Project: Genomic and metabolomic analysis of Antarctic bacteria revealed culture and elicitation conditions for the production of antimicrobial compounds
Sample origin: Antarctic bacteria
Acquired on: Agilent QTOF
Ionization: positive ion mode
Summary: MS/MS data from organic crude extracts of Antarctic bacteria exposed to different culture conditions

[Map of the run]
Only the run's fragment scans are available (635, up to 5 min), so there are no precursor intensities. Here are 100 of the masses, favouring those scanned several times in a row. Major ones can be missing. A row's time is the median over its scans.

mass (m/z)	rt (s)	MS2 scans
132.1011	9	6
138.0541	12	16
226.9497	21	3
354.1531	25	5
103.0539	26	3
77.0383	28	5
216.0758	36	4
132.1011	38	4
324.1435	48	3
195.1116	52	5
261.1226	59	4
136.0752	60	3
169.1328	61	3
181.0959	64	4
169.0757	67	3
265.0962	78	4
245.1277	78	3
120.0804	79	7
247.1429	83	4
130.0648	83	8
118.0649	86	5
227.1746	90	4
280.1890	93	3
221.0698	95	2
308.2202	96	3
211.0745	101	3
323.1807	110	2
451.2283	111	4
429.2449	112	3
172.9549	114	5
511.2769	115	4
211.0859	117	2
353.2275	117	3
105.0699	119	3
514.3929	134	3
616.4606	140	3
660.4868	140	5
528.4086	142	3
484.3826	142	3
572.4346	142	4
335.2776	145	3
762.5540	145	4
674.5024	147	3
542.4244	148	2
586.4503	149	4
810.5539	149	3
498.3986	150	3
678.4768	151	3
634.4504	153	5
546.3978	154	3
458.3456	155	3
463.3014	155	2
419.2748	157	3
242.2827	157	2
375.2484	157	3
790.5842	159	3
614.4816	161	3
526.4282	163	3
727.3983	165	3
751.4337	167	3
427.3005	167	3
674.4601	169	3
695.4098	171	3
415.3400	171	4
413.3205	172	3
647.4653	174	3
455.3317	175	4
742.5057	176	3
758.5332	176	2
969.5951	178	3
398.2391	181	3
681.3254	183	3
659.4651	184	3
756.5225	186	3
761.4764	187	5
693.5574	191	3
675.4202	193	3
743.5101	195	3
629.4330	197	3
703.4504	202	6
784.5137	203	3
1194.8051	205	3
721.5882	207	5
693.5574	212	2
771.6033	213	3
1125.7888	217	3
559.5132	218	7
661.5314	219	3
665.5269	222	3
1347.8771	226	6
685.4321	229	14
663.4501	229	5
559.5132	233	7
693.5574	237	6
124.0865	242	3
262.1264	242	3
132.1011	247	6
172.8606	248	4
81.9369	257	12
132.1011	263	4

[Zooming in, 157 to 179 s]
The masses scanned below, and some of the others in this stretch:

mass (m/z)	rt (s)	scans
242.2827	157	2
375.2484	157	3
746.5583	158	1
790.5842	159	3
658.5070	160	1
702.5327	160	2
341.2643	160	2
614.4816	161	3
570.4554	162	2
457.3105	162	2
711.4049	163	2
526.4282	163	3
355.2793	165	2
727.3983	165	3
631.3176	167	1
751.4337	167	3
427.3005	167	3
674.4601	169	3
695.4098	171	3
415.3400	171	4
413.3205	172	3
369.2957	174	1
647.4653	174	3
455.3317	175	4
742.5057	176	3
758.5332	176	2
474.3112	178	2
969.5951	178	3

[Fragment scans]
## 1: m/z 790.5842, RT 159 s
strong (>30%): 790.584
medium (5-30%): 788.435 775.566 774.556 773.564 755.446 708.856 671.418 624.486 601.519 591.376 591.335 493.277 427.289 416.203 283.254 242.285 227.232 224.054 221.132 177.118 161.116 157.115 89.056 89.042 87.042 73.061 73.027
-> Ion formula probably C39H84NO14+. This scan alone may not settle the call.

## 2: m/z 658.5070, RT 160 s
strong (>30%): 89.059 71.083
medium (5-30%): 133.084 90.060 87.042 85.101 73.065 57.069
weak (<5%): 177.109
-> [M+NH4]+ of C33H68O11; a weak lead is C13-Alcohol-10-ethoxylate, CCCCCCCCCCCCCOCCOCCOCCOCCOCCOCCOCCOCCOCCOCCO or something close to it.
Peak formulas, by exact mass: 57.069 C4H9+; 73.065 C4H9O+; 85.101 C6H13+; 89.059 C4H9O2+; 133.084 C6H13O3+
Possible structures for C33H68O11 [M+NH4]+ (probability): 0.38 C13-Alcohol-10-ethoxylate, CCCCCCCCCCCCCOCCOCCOCCOCCOCCOCCOCCOCCOCCOCCO; 0.04 CC(C)CCCCCCCCCCOCCOCCOCCOCCOCCOCCOCCOCCOCCOCCO; 0.58 something else

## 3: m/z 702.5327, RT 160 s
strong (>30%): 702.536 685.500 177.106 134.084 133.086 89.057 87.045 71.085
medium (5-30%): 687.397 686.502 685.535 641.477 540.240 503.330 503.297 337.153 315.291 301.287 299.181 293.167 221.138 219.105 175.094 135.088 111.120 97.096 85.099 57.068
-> Ion formula probably C35H76NO12+.

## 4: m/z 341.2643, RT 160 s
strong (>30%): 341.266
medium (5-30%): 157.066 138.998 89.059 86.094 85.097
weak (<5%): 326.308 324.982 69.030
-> Ion formula probably C18H38NaO4+. Another ion of the same compound would help confirm this.

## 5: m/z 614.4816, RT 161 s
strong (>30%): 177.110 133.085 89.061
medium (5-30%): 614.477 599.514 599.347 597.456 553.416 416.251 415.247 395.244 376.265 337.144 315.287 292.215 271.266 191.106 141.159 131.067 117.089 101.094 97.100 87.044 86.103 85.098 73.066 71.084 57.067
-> C31H68NO10+; most likely C31H64O10 as [M+NH4]+. No structure assigned.
Peak formulas, by exact mass: 71.084 C5H11+; 73.066 C4H9O+; 87.044 C4H7O2+; 97.100 C7H13+; 101.094 C6H13O+; 117.089 C6H13O2+; 133.085 C6H13O3+; 177.110 C8H17O4+; 191.106 C12H15O2+; 315.287 C19H39O3+; 597.456 C31H65O10+; 614.477 C31H68NO10+ precursor
Possible structures for C31H64O10 [M+NH4]+ (probability): 0.44 CCCCCCCCCCCCCOCCOCCOCCOCCOCCOCCOCCOCCOCCO; 0.03 CC(C)CCCCCCCCCCOCCOCCOCCOCCOCCOCCOCCOCCOCCO; 0.53 something else

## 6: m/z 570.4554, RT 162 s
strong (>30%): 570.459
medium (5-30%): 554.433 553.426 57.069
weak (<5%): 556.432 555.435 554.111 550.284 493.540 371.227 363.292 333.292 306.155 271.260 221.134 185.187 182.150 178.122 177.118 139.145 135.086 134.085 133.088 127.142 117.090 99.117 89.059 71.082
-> The ion is C29H64NO9+. This scan alone may not settle the call.
Peak formulas, by exact mass: 57.069 C4H9+; 89.059 C4H9O2+; 99.117 C7H15+; 117.090 C6H13O2+; 271.260 C17H35O2+; 371.227 C16H35O9+; 553.426 C29H61O9+; 570.459 C29H64NO9+ precursor

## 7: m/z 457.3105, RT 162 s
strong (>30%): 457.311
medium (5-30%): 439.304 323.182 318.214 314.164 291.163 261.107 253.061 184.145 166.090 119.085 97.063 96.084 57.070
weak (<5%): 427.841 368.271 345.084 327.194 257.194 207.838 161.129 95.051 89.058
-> Small ions: 89.058 C4H9O2+, 57.070 C4H9+.

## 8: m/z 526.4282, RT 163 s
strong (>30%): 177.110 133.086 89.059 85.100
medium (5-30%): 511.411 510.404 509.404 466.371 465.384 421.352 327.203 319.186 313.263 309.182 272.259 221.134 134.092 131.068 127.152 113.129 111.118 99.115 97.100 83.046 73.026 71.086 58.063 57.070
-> [M+NH4]+ of C27H56O8; a weak lead is CCCCCCCCCCCCCOCCOCCOCCOCCOCCOCCOCCO or something close to it. This scan alone may not settle the call.
Peak formulas, by exact mass: 57.070 C4H9+; 71.086 C5H11+; 85.100 C6H13+; 97.100 C7H13+; 99.115 C7H15+; 111.118 C8H15+; 131.068 C6H11O3+; 272.259 C16H34NO2+; 327.203 C14H31O8+; 421.352 C23H49O6+; 466.371 C24H52NO7+; 509.404 C27H57O8+

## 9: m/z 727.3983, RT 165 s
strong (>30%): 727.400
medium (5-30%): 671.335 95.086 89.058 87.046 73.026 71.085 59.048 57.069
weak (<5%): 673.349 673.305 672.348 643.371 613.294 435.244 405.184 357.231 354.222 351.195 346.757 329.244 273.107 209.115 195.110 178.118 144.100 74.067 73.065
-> Losses from the precursor: C4H8 to 671.335. Small ions: 95.086 C7H11+, 89.058 C4H9O2+, 71.085 C5H11+, 59.048 C3H7O+, 57.069 C4H9+.

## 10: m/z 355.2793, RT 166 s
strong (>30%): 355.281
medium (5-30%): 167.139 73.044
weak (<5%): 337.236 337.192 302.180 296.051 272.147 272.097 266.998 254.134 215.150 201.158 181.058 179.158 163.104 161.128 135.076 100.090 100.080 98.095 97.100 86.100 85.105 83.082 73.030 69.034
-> Reads as siloxane background ion. This scan alone may not settle the call.

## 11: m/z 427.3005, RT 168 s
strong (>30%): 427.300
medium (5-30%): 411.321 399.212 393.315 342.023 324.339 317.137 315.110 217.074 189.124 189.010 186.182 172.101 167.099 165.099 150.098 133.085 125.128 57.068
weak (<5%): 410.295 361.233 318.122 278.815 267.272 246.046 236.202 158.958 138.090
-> Losses from the precursor: H2S to 393.315. Small ions: 57.068 C4H9+.

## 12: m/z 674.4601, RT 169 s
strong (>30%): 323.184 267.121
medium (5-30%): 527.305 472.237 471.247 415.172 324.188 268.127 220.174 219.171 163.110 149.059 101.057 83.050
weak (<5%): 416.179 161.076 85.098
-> [M+NH4]+ of C39H60O8; best candidate, uncertain: CC(C)(C)c1cc(CCC(=O)OCC(CO)(CO)COC(=O)CCc2cc(C(C)(C)C)c(O)c(C(C)(C)C)c2)cc(C(C)(C)C)c1O. Class: Benzene and substituted derivatives.
Peak formulas, by exact mass: 83.050 C5H7O+; 149.059 C9H9O2+; 163.110 C11H15O+; 267.121 C14H19O5+; 323.184 C18H27O5+
Possible structures for C39H60O8 [M+NH4]+ (probability): 0.65 CC(C)(C)c1cc(CCC(=O)OCC(CO)(CO)COC(=O)CCc2cc(C(C)(C)C)c(O)c(C(C)(C)C)c2)cc(C(C)(C)C)c1O; 0.35 something else

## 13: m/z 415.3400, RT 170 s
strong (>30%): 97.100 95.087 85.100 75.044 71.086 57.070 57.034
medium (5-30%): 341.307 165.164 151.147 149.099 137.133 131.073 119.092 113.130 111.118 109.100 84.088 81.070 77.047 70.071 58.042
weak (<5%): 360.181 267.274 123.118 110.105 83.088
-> C24H47O5+; most likely C24H46O5 as [M+H]+. No structure assigned.
Peak formulas, by exact mass: 57.034 C3H5O+; 57.070 C4H9+; 71.086 C5H11+; 75.044 C3H7O2+; 81.070 C6H9+; 85.100 C6H13+; 95.087 C7H11+; 97.100 C7H13+; 109.100 C8H13+; 111.118 C8H15+; 123.118 C9H15+; 137.133 C10H17+; 151.147 C11H19+; 165.164 C12H21+; 341.307 C21H41O3+
Possible structures for C24H48O6 [M+H-H2O]+ (probability): 0.11 3-(2,3-Dihydroxypropoxy)-2-hydroxypropyl stearate, CCCCCCCCCCCCCCCCCC(=O)OCC(O)COCC(O)CO; 0.03 [2-(2,3-dihydroxypropoxy)-3-hydroxypropyl] octadecanoate, CCCCCCCCCCCCCCCCCC(=O)OCC(CO)OCC(O)CO; 0.86 something else

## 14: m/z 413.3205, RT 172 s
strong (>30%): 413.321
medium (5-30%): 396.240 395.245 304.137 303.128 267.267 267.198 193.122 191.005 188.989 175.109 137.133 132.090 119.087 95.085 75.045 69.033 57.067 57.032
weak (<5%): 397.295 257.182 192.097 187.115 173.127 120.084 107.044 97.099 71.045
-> Ion formula probably C24H45O5+. This scan alone may not settle the call.

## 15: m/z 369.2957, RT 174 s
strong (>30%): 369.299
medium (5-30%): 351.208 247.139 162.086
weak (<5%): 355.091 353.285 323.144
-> Reads as siloxane background ion. This scan alone may not settle the call.

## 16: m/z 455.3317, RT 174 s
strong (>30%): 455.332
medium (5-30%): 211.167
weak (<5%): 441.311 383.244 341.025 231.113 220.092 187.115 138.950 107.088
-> Ion formula probably C24H48NaO6+. This scan alone may not settle the call.

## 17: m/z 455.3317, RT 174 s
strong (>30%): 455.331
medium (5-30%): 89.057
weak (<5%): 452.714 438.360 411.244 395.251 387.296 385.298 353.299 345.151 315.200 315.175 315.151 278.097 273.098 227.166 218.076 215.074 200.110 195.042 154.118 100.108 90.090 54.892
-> Ion formula probably C24H48NaO6+. This scan alone may not settle the call.

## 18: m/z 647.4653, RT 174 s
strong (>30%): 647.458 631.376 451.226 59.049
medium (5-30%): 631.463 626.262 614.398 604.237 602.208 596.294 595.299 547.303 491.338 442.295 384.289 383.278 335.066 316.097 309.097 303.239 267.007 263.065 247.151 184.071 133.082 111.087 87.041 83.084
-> Small ions: 83.084 C6H11+, 59.049 C3H7O+.

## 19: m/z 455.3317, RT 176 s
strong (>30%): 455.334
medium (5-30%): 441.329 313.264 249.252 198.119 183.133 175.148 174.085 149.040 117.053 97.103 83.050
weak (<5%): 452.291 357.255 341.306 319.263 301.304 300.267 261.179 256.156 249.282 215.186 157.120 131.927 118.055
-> Ion formula probably C24H48NaO6+. This scan alone may not settle the call.

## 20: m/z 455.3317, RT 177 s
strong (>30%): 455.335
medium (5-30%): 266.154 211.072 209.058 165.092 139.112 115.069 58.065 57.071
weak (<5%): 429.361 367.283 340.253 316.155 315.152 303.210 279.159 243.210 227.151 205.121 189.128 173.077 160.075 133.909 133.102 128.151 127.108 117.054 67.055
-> Ion formula probably C24H48NaO6+. This scan alone may not settle the call.

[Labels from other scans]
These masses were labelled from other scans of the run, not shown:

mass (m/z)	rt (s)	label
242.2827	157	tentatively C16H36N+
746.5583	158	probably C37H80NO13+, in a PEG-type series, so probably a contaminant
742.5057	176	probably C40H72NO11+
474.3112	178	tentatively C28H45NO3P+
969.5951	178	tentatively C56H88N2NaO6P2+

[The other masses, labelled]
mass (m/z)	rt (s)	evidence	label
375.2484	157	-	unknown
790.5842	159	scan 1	tentatively C39H84NO14+, in a PEG-type series, so probably a contaminant
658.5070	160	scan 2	tentatively C13-Alcohol-10-ethoxylate or an isomer, C33H68O11 [M+NH4]+, usually a lab contaminant
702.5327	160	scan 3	tentatively C35H76NO12+, in a PEG-type series, so probably a contaminant
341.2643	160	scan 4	tentatively C18H38NaO4+
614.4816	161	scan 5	probably C31H64O10 [M+NH4]+, in a PEG-type series, so probably a contaminant
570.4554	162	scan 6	probably C29H64NO9+, in a PEG-type series, so probably a contaminant
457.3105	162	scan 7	unknown
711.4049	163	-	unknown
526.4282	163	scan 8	tentatively CCCCCCCCCCCCCOCCOCCOCCOCCOCCOCCOCCO or an isomer, C27H56O8 [M+NH4]+, usually a lab contaminant
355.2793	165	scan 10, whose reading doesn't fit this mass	unknown
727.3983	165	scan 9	unknown
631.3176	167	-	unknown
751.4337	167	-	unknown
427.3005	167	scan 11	unknown
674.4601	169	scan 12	tentatively CC(C)(C)c1cc(CCC(=O)OCC(CO)(CO)COC(=O)CCc2cc(C(C)(C)C)c(O)c(C(C)(C)C)c2)cc(C(C)(C)C)c1O, C39H60O8 [M+NH4]+, usually a lab contaminant
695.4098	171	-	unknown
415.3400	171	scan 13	probably C24H46O5 [M+H]+
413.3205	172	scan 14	tentatively C24H45O5+
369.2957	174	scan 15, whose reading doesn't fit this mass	unknown
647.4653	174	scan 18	unknown
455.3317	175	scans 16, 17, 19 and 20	tentatively C24H48NaO6+
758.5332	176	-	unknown